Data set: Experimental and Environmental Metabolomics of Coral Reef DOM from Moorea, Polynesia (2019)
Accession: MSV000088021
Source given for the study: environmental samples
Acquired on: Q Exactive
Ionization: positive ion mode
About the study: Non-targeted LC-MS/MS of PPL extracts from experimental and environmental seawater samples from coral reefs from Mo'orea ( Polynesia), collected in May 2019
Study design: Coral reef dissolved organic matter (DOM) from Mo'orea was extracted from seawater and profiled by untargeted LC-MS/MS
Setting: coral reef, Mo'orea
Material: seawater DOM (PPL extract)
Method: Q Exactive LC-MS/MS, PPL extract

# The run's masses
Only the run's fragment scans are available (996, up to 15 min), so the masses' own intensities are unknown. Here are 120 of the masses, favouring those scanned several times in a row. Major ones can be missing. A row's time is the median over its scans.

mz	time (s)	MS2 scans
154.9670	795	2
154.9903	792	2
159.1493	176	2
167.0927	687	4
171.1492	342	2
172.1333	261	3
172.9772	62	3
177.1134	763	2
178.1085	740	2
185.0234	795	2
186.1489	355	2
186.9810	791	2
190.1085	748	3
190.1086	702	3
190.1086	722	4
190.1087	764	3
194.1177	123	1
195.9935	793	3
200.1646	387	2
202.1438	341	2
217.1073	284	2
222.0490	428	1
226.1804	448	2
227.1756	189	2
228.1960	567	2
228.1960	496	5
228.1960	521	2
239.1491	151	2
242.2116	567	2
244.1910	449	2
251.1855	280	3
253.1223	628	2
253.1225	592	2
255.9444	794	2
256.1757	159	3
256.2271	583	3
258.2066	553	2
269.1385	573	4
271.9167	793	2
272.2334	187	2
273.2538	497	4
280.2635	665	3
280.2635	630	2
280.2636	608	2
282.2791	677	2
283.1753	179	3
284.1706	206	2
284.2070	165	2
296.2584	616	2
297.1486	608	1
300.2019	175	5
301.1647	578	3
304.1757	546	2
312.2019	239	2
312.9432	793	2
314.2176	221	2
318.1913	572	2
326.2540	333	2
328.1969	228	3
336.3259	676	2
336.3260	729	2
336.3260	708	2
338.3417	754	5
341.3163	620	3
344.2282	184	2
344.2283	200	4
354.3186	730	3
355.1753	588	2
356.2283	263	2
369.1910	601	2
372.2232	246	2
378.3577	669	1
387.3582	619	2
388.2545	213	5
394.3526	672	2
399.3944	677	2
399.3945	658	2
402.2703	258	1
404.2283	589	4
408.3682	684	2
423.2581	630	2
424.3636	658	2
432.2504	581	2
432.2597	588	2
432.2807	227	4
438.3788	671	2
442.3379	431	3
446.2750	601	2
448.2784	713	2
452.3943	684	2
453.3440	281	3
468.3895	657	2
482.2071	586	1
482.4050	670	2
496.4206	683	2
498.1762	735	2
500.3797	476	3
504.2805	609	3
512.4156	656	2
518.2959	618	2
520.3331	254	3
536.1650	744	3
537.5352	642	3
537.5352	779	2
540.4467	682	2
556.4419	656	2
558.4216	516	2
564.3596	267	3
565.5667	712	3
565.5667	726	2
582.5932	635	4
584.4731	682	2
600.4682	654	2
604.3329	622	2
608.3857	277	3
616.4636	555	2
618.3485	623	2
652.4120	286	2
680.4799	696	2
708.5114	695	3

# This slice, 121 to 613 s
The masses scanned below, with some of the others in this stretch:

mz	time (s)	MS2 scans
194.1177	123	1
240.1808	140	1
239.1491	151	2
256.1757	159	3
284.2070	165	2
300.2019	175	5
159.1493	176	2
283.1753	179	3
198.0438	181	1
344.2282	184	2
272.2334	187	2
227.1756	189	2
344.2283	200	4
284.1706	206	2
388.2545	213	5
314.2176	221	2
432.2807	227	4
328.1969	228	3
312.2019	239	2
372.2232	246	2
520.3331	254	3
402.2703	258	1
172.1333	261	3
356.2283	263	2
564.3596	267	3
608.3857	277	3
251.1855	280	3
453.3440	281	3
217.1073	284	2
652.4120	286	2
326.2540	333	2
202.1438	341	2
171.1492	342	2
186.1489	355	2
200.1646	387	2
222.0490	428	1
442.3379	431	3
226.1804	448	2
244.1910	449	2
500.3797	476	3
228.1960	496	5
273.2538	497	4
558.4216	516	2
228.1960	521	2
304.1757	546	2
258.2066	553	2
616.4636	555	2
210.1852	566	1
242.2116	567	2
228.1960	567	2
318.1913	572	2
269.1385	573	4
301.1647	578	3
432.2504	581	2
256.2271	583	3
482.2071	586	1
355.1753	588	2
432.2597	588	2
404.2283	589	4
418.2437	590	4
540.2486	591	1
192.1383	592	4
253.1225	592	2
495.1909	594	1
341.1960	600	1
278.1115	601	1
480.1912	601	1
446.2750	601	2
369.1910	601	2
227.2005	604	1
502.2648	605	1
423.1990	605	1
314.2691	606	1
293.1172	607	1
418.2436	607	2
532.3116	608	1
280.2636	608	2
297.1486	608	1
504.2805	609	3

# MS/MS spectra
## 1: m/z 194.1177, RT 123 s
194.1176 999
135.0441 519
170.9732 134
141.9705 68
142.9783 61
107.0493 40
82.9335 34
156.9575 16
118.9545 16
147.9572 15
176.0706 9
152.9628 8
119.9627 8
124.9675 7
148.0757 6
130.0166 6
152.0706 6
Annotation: Composition C11H16NO2+; not identified further. This scan alone may not settle the call.
Peak formulas, by exact mass: m/z 194.1176 C11H16NO2+ (precursor) | m/z 135.0441 C8H7O2+ loss of C3H9N | m/z 107.0493 C7H7O+ loss of C4H9NO

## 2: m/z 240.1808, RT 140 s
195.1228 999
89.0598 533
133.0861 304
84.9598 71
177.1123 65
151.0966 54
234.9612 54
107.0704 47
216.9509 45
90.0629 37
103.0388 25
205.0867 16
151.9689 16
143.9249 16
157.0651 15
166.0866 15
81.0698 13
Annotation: Likely 3,6,9,12-Tetraoxatetradecan-1-ol, CCOCCOCCOCCOCCO (C10H22O5, [M+NH4]+). Likely class: Organooxygen compounds.
Peak formulas, by exact mass: m/z 195.1228 C8H19O5+ loss of C2H7N | m/z 177.1123 C8H17O4+ | m/z 151.0966 C6H15O4+ (piece *OCCOCCOCCO) | m/z 107.0704 C4H11O3+ (piece *OCCOCCO) | m/z 89.0598 C4H9O2+
Ranked candidates for C10H22O5 [M+NH4]+: 3,6,9,12-Tetraoxatetradecan-1-ol, CCOCCOCCOCCOCCO: 0.72 | something else: 0.28

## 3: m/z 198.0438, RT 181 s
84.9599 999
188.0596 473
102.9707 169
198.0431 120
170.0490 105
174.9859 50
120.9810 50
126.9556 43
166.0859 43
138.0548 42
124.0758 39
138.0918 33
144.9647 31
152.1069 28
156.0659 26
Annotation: Reads as calcium adduct ion (CaC7H12NO3+).

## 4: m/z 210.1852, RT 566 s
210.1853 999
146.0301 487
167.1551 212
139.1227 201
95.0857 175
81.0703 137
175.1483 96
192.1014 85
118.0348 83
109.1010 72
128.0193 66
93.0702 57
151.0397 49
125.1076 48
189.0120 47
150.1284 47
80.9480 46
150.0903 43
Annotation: Composition C13H24NO+; not identified further. This scan alone may not settle the call.

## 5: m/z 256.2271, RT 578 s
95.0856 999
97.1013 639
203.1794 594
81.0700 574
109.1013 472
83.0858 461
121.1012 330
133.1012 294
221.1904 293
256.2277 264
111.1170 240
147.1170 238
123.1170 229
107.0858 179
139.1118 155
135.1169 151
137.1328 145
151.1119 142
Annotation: Composition C15H30NO2+; not identified further.
Peak formulas, by exact mass: m/z 256.2277 C15H30NO2+ (precursor) | m/z 221.1904 C15H25O+ loss of H2O + NH3 | m/z 203.1794 C15H23+ loss of 2 H2O + NH3 | m/z 139.1118 C9H15O+ | m/z 137.1328 C10H17+ | m/z 135.1169 C10H15+ | m/z 133.1012 C10H13+ | m/z 123.1170 C9H15+ | m/z 121.1012 C9H13+ | m/z 111.1170 C8H15+ | m/z 109.1013 C8H13+ | m/z 107.0858 C8H11+ | m/z 97.1013 C7H13+ | m/z 95.0856 C7H11+ | m/z 83.0858 C6H11+ | m/z 81.0700 C6H9+

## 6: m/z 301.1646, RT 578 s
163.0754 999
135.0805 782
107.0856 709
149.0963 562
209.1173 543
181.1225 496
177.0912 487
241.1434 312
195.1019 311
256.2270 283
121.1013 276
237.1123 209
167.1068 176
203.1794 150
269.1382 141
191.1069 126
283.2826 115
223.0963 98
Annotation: Likely formula C15H24O6 ([M+H]+, ion C15H25O6+).
Peak formulas, by exact mass: m/z 269.1382 C14H21O5+ loss of CH4O | m/z 241.1434 C13H21O4+ loss of C2H4O2 | m/z 237.1123 C13H17O4+ | m/z 223.0963 C12H15O4+ | m/z 209.1173 C12H17O3+ loss of C3H8O3 | m/z 195.1019 C11H15O3+ | m/z 191.1069 C12H15O2+ | m/z 181.1225 C11H17O2+ | m/z 167.1068 C10H15O2+ | m/z 163.0754 C10H11O2+ | m/z 149.0963 C10H13O+ | m/z 135.0805 C9H11O+ | m/z 121.1013 C9H13+ | m/z 107.0856 C8H11+

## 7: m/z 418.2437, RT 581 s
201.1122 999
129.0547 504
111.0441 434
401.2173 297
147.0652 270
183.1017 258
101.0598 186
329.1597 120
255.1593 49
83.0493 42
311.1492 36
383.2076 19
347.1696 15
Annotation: C20H32O8, [M+NH4]+: (AA-BD)2 cylic or an isomer (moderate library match). O=C1CCCCC(=O)OCCCCOC(=O)CCCCC(=O)OCCCCO1.
Peak formulas, by exact mass: m/z 401.2173 C20H33O8+ loss of NH3 | m/z 255.1593 C14H23O4+ | m/z 201.1122 C10H17O4+ | m/z 183.1017 C10H15O3+ | m/z 147.0652 C6H11O4+ | m/z 129.0547 C6H9O3+ | m/z 111.0441 C6H7O2+ | m/z 101.0598 C5H9O2+ | m/z 83.0493 C5H7O+

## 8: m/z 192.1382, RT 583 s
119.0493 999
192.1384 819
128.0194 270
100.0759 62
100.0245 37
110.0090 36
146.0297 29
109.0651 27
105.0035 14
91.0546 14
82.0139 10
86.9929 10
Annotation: Composition C12H18NO+; not identified further. Likely class: Benzene and substituted derivatives.
Peak formulas, by exact mass: m/z 192.1384 C12H18NO+ (precursor) | m/z 119.0493 C8H7O+ loss of C4H11N | m/z 100.0759 C5H10NO+ loss of C7H8

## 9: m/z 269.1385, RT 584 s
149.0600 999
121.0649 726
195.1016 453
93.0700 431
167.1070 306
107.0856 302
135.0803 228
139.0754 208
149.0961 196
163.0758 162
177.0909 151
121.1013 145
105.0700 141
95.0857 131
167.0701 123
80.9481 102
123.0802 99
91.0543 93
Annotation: Composition C14H21O5+; not identified further.
Peak formulas, by exact mass: m/z 195.1016 C11H15O3+ loss of C3H6O2 | m/z 177.0909 C11H13O2+ loss of C3H8O3 | m/z 167.1070 C10H15O2+ | m/z 167.0701 C9H11O3+ | m/z 163.0758 C10H11O2+ | m/z 149.0961 C10H13O+ | m/z 149.0600 C9H9O2+ | m/z 139.0754 C8H11O2+ | m/z 135.0803 C9H11O+ | m/z 123.0802 C8H11O+ | m/z 121.1013 C9H13+ | m/z 121.0649 C8H9O+ | m/z 107.0856 C8H11+ | m/z 105.0700 C8H9+ | m/z 95.0857 C7H11+ | m/z 93.0700 C7H9+ | m/z 91.0543 C7H7+

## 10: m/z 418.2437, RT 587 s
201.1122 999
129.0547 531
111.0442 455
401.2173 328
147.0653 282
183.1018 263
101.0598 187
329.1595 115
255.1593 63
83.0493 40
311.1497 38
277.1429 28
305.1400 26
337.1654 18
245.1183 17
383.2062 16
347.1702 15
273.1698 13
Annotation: Level 3: C20H32O8 | [M+NH4]+ | (AA-BD)2 cylic or isomer | O=C1CCCCC(=O)OCCCCOC(=O)CCCCC(=O)OCCCCO1.
Peak formulas, by exact mass: m/z 401.2173 C20H33O8+ loss of NH3 | m/z 255.1593 C14H23O4+ | m/z 201.1122 C10H17O4+ | m/z 183.1018 C10H15O3+ | m/z 147.0653 C6H11O4+ | m/z 129.0547 C6H9O3+ | m/z 111.0442 C6H7O2+ | m/z 101.0598 C5H9O2+ | m/z 83.0493 C5H7O+

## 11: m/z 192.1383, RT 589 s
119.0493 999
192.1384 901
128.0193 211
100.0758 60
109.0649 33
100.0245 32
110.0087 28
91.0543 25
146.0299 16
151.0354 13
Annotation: Composition C12H18NO+; not identified further. Likely class: Benzene and substituted derivatives.
Peak formulas, by exact mass: m/z 192.1384 C12H18NO+ (precursor) | m/z 119.0493 C8H7O+ loss of C4H11N | m/z 100.0758 C5H10NO+ loss of C7H8

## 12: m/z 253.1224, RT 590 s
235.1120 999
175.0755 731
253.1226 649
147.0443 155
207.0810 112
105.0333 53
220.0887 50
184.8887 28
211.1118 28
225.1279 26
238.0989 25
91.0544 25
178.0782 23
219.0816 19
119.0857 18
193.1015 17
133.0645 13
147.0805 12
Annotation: Likely formula C17H16O2 ([M+H]+, ion C17H17O2+).
Peak formulas, by exact mass: m/z 253.1226 C17H17O2+ (precursor) | m/z 235.1120 C17H15O+ loss of H2O | m/z 207.0810 C15H11O+ loss of C2H6O | m/z 175.0755 C11H11O2+ loss of C6H6 | m/z 147.0443 C9H7O2+ | m/z 105.0333 C7H5O+

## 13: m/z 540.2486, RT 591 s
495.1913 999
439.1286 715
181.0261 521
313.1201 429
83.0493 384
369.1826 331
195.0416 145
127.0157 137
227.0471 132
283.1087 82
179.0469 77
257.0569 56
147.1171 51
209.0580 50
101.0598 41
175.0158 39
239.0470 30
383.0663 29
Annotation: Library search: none. No confident formula. Losses from the precursor: C2H7N to 495.1913. Fragments with one fitting formula: 147.1171 C11H15+.

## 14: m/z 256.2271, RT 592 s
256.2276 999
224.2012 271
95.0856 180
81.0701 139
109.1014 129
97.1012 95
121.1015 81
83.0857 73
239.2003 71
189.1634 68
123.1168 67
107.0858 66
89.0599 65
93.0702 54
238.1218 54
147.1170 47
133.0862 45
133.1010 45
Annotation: Composition C15H30NO2+; not identified further.
Peak formulas, by exact mass: m/z 256.2276 C15H30NO2+ (precursor) | m/z 239.2003 C15H27O2+ loss of NH3 | m/z 224.2012 C14H26NO+ loss of CH4O | m/z 189.1634 C14H21+ | m/z 133.1010 C10H13+ | m/z 123.1168 C9H15+ | m/z 121.1015 C9H13+ | m/z 109.1014 C8H13+ | m/z 107.0858 C8H11+ | m/z 97.1012 C7H13+ | m/z 95.0856 C7H11+ | m/z 93.0702 C7H9+ | m/z 83.0857 C6H11+ | m/z 81.0701 C6H9+
Ranked candidates for C15H29NO2 [M+H]+: COC(=O)CCCCCCCC=CCCCCN (in silico): 0.19 | something else: 0.81

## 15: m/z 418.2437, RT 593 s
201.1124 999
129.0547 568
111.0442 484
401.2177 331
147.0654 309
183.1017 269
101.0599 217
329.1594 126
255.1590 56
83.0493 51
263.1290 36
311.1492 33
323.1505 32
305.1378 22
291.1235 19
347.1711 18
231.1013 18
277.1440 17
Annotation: Formula C20H32O8, ion [M+NH4]+. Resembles (AA-BD)2 cylic (O=C1CCCCC(=O)OCCCCOC(=O)CCCCC(=O)OCCCCO1) but not peak for peak; possibly an isomer.
Peak formulas, by exact mass: m/z 401.2177 C20H33O8+ loss of NH3 | m/z 255.1590 C14H23O4+ | m/z 201.1124 C10H17O4+ | m/z 183.1017 C10H15O3+ | m/z 147.0654 C6H11O4+ | m/z 129.0547 C6H9O3+ | m/z 111.0442 C6H7O2+ | m/z 101.0599 C5H9O2+ | m/z 83.0493 C5H7O+

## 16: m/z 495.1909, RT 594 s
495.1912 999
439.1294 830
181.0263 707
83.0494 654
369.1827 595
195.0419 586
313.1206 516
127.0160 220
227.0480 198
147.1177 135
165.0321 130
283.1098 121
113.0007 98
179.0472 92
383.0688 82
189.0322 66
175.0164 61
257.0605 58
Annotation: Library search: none. No confident formula. Losses from the precursor: C4H8 to 439.1294. Fragments with one fitting formula: 147.1177 C11H15+, 83.0494 C5H7O+.

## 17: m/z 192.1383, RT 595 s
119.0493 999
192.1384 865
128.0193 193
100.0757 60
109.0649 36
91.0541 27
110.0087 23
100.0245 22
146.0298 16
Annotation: Composition C12H18NO+; not identified further. Likely class: Benzene and substituted derivatives.
Peak formulas, by exact mass: m/z 192.1384 C12H18NO+ (precursor) | m/z 119.0493 C8H7O+ loss of C4H11N | m/z 100.0757 C5H10NO+ loss of C7H8

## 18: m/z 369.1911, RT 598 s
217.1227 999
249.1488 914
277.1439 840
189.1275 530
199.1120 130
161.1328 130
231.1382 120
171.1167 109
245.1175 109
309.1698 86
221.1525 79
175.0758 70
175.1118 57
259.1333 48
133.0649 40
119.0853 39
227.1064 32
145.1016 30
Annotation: Likely formula C19H28O7 ([M+H]+, ion C19H29O7+).
Peak formulas, by exact mass: m/z 309.1698 C17H25O5+ loss of C2H4O2 | m/z 277.1439 C16H21O4+ loss of C3H8O3 | m/z 259.1333 C16H19O3+ | m/z 249.1488 C15H21O3+ | m/z 231.1382 C15H19O2+ | m/z 221.1525 C14H21O2+ | m/z 217.1227 C14H17O2+ | m/z 199.1120 C14H15O+ | m/z 189.1275 C13H17O+ | m/z 175.1118 C12H15O+ | m/z 175.0758 C11H11O2+ | m/z 171.1167 C13H15+ | m/z 161.1328 C12H17+

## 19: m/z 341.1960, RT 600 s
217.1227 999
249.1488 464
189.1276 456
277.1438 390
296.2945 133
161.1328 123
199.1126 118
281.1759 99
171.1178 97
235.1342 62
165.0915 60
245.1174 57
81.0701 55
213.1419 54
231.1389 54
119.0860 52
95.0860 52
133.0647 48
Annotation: Likely formula C18H28O6 ([M+H]+, ion C18H29O6+).
Peak formulas, by exact mass: m/z 281.1759 C16H25O4+ loss of C2H4O2 | m/z 277.1438 C16H21O4+ | m/z 249.1488 C15H21O3+ loss of C3H8O3 | m/z 245.1174 C15H17O3+ | m/z 235.1342 C14H19O3+ | m/z 231.1389 C15H19O2+ | m/z 189.1276 C13H17O+ | m/z 171.1178 C13H15+ | m/z 165.0915 C10H13O2+ | m/z 161.1328 C12H17+ | m/z 133.0647 C9H9O+ | m/z 119.0860 C9H11+ | m/z 95.0860 C7H11+ | m/z 81.0701 C6H9+

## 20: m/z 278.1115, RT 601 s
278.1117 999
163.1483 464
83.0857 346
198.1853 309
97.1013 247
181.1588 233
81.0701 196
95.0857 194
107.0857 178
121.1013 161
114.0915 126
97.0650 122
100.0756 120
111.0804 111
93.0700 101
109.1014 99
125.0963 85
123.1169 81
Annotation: Likely formula C12H24BrNO ([M+H]+, ion C12H25BrNO+).
Peak formulas, by exact mass: m/z 278.1117 C12H25BrNO+ (precursor) | m/z 198.1853 C12H24NO+ loss of HBr | m/z 125.0963 C8H13O+ | m/z 123.1169 C9H15+ | m/z 121.1013 C9H13+ | m/z 114.0915 C6H12NO+ | m/z 111.0804 C7H11O+ | m/z 109.1014 C8H13+ | m/z 107.0857 C8H11+ | m/z 100.0756 C5H10NO+ | m/z 97.1013 C7H13+ | m/z 97.0650 C6H9O+ | m/z 95.0857 C7H11+ | m/z 93.0700 C7H9+ | m/z 83.0857 C6H11+ | m/z 81.0701 C6H9+
Ranked candidates for C12H24BrNO [M+H]+: 12-bromododecanamide, NC(=O)CCCCCCCCCCCBr: 0.37 | something else: 0.63

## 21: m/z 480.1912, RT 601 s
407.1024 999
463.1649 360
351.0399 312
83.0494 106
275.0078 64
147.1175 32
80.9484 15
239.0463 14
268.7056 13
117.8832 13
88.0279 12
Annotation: Tentative composition C20H36NO8P2+.
Peak formulas, by exact mass: m/z 463.1649 C20H33O8P2+ loss of NH3 | m/z 407.1024 C16H25O8P2+ loss of C4H11N | m/z 351.0399 C12H17O8P2+ | m/z 275.0078 C6H13O8P2+ | m/z 83.0494 C5H7O+
Ranked candidates for C20H32O8P2 [M+NH4]+: COP1(=O)OCC2(CO1)COP(=O)(Oc1ccc(C(C)(C)C)cc1C(C)(C)C)OC2 (in silico): 0.12 | something else: 0.88

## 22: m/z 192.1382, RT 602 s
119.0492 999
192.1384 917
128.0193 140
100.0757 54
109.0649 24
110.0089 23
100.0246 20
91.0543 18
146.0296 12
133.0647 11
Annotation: Composition C12H18NO+; not identified further. Likely class: Benzene and substituted derivatives.
Peak formulas, by exact mass: m/z 192.1384 C12H18NO+ (precursor) | m/z 119.0492 C8H7O+ loss of C4H11N | m/z 100.0757 C5H10NO+ loss of C7H8

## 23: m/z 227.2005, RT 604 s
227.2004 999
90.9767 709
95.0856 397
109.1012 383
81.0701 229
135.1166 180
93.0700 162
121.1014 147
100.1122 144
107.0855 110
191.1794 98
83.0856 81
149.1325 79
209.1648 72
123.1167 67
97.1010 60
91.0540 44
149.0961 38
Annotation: Likely formula C14H26O2 ([M+H]+, ion C14H27O2+).
Peak formulas, by exact mass: m/z 227.2004 C14H27O2+ (precursor) | m/z 191.1794 C14H23+ loss of 2 H2O | m/z 149.1325 C11H17+ | m/z 123.1167 C9H15+ | m/z 121.1014 C9H13+ | m/z 109.1012 C8H13+ | m/z 107.0855 C8H11+ | m/z 97.1010 C7H13+ | m/z 95.0856 C7H11+ | m/z 93.0700 C7H9+ | m/z 91.0540 C7H7+ | m/z 83.0856 C6H11+ | m/z 81.0701 C6H9+

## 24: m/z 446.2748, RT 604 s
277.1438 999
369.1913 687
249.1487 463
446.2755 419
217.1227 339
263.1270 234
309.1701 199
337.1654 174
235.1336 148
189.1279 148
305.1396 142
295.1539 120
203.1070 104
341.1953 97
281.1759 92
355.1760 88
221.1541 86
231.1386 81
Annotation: Tentative composition C22H40NO8+. This ion alone may not settle the call. Much of the strong signal is not assigned to this ion.

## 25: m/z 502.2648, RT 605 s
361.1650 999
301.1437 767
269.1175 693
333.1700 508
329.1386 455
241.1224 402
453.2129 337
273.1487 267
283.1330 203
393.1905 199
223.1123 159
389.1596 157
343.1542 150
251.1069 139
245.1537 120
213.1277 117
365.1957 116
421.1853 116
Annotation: Likely formula C24H36O10 ([M+NH4]+, ion C24H40NO10+). Much of the strong signal is not assigned to this ion.

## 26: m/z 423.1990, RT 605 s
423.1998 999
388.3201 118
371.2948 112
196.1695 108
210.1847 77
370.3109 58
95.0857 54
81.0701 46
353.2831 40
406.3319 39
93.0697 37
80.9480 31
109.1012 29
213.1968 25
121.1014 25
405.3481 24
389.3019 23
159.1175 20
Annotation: Composition C20H32NaO8+; not identified further. This ion alone may not settle the call.

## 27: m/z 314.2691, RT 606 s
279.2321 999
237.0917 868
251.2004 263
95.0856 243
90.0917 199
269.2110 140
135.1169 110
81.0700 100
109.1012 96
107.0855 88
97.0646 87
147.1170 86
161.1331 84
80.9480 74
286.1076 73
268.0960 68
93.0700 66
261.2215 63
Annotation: Likely formula C18H32O3 ([M+NH4]+, ion C18H36NO3+).
Peak formulas, by exact mass: m/z 279.2321 C18H31O2+ loss of H2O + NH3 | m/z 269.2110 C16H29O3+ loss of C2H7N | m/z 261.2215 C18H29O+ loss of 2 H2O + NH3 | m/z 251.2004 C16H27O2+ | m/z 161.1331 C12H17+ | m/z 147.1170 C11H15+ | m/z 135.1169 C10H15+ | m/z 109.1012 C8H13+ | m/z 107.0855 C8H11+ | m/z 97.0646 C6H9O+ | m/z 95.0856 C7H11+ | m/z 93.0700 C7H9+ | m/z 81.0700 C6H9+

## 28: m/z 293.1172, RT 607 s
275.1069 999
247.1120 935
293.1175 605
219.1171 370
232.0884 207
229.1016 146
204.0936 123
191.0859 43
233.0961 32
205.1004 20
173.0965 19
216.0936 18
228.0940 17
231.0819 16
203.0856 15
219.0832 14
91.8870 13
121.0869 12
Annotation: Likely formula C19H16O3 ([M+H]+, ion C19H17O3+).
Peak formulas, by exact mass: m/z 293.1175 C19H17O3+ (precursor) | m/z 275.1069 C19H15O2+ loss of H2O | m/z 247.1120 C18H15O+ loss of CH2O2 | m/z 232.0884 C17H12O+• | m/z 229.1016 C18H13+ loss of CH2O2 + H2O | m/z 219.1171 C17H15+ loss of C2H2O3 | m/z 204.0936 C16H12+• | m/z 191.0859 C15H11+

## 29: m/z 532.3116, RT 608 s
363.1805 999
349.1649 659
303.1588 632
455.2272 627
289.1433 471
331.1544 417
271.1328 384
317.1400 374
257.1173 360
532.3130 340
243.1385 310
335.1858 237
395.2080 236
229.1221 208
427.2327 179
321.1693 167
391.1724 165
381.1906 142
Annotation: Tentative composition C26H46NO10+. This scan alone may not settle the call. Much of the strong signal is not assigned to this ion.

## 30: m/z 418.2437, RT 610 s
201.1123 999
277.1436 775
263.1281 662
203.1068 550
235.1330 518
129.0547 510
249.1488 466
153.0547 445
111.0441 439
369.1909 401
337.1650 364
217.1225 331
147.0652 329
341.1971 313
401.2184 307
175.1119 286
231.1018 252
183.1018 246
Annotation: Tentative composition C20H36NO8+.
Peak formulas, by exact mass: m/z 401.2184 C20H33O8+ loss of NH3 | m/z 369.1909 C19H29O7+ | m/z 341.1971 C18H29O6+ loss of C2H7NO2 | m/z 337.1650 C18H25O6+ | m/z 217.1225 C14H17O2+ | m/z 203.1068 C13H15O2+ | m/z 201.1123 C10H17O4+ | m/z 183.1018 C10H15O3+ | m/z 175.1119 C12H15O+ | m/z 153.0547 C8H9O3+ | m/z 147.0652 C6H11O4+ | m/z 129.0547 C6H9O3+ | m/z 111.0441 C6H7O2+

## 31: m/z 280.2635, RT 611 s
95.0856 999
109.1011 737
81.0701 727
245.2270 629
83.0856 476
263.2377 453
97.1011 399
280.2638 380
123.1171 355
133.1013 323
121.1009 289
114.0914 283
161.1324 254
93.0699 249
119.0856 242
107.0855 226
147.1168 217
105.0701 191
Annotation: Composition C18H34NO+; not identified further. Likely class: Fatty Acyls.
Peak formulas, by exact mass: m/z 280.2638 C18H34NO+ (precursor) | m/z 263.2377 C18H31O+ loss of NH3 | m/z 245.2270 C18H29+ loss of H2O + NH3 | m/z 147.1168 C11H15+ | m/z 133.1013 C10H13+ | m/z 123.1171 C9H15+ | m/z 121.1009 C9H13+ | m/z 119.0856 C9H11+ | m/z 114.0914 C6H12NO+ | m/z 109.1011 C8H13+ | m/z 107.0855 C8H11+ | m/z 105.0701 C8H9+ | m/z 97.1011 C7H13+ | m/z 95.0856 C7H11+ | m/z 93.0699 C7H9+ | m/z 83.0856 C6H11+ | m/z 81.0701 C6H9+

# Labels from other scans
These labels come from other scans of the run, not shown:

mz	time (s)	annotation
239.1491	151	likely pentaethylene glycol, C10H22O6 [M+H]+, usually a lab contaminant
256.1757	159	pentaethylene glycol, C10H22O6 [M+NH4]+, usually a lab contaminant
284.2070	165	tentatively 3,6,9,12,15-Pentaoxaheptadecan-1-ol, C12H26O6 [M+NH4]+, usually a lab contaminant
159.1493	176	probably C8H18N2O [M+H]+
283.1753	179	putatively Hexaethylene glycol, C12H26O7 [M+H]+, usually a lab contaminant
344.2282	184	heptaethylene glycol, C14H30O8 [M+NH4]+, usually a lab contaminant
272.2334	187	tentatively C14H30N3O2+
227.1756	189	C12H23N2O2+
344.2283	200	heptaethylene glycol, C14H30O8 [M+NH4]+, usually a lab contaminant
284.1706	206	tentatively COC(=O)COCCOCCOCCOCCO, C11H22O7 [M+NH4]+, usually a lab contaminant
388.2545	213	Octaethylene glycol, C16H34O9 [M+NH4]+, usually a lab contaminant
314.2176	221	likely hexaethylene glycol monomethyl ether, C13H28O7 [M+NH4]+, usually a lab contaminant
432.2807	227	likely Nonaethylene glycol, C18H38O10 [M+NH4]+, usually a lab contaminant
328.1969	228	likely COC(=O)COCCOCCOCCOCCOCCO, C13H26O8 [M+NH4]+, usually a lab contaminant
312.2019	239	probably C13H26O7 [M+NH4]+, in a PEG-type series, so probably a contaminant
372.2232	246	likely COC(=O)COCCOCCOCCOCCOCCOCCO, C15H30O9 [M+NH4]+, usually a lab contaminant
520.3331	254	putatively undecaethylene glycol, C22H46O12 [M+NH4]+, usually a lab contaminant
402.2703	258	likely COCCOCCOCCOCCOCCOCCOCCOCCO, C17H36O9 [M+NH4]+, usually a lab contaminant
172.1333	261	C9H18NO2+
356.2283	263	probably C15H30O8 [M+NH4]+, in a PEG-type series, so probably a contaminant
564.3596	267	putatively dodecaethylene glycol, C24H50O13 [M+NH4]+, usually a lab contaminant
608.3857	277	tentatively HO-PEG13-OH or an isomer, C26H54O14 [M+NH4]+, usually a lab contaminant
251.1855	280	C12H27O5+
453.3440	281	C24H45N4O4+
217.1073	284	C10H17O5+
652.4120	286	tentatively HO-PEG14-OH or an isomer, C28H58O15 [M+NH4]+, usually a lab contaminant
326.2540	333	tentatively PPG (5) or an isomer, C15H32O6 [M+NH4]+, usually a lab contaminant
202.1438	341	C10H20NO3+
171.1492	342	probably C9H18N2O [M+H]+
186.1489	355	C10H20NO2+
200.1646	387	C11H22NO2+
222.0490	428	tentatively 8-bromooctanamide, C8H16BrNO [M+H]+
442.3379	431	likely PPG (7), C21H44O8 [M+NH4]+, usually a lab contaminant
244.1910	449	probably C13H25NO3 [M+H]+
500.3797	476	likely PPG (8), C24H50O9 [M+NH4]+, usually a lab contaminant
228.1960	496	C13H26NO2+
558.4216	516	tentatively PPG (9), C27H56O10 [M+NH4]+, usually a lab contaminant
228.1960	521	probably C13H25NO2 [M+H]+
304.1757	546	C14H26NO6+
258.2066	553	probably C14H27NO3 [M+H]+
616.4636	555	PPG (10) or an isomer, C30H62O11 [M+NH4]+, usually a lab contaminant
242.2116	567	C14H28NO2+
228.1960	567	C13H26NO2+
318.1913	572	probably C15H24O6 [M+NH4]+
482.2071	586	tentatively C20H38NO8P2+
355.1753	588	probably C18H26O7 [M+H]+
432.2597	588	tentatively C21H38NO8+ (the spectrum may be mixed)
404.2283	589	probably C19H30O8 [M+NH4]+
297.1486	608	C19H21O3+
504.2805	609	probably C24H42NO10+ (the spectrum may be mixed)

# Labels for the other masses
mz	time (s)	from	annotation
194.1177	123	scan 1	probably C11H16NO2+
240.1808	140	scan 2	likely 3,6,9,12-Tetraoxatetradecan-1-ol, C10H22O5 [M+NH4]+, usually a lab contaminant
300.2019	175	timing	probably [M+NH4]+ of the molecule that gives 283.1753 (putatively Hexaethylene glycol), usually a lab contaminant
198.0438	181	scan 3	probably a calcium adduct ion
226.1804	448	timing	probably [M+H-H2O]+ of the molecule that gives 244.1910 (C13H25NO3)
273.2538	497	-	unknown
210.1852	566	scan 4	probably C13H24NO+
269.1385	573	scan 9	C14H21O5+
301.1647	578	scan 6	probably C15H24O6 [M+H]+
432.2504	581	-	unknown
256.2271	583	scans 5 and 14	C15H30NO2+
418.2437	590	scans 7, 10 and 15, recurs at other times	tentatively (AA-BD)2 cylic or an isomer, C20H32O8 [M+NH4]+, usually a lab contaminant (perhaps background, or a peak's tail)
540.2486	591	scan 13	unknown
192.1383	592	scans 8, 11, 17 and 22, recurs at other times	C12H18NO+ (perhaps background, or a peak's tail)
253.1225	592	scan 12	probably C17H16O2 [M+H]+
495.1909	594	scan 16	unknown
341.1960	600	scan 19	probably C18H28O6 [M+H]+
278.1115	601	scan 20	probably C12H24BrNO [M+H]+
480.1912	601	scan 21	tentatively C20H36NO8P2+
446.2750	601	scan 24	tentatively C22H40NO8+ (the spectrum may be mixed)
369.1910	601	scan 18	probably C19H28O7 [M+H]+
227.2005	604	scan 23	probably C14H26O2 [M+H]+
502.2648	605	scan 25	probably C24H36O10 [M+NH4]+ (the spectrum may be mixed)
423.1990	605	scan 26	probably C20H32NaO8+
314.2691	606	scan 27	probably C18H32O3 [M+NH4]+
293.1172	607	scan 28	probably C19H16O3 [M+H]+
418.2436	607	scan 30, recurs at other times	tentatively C20H36NO8+ (perhaps background, or a peak's tail)
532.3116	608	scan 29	tentatively C26H46NO10+ (the spectrum may be mixed)
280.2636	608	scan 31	C18H34NO+

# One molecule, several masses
- At 179 s, 2 masses probably come from one molecule, putatively Hexaethylene glycol (C12H26O7), usually a lab contaminant: 283.1753 [M+H]+ and 300.2019 [M+NH4]+.
- At 449 s, 2 masses probably come from one molecule, C13H25NO3: 244.1910 [M+H]+ and 226.1804 [M+H-H2O]+.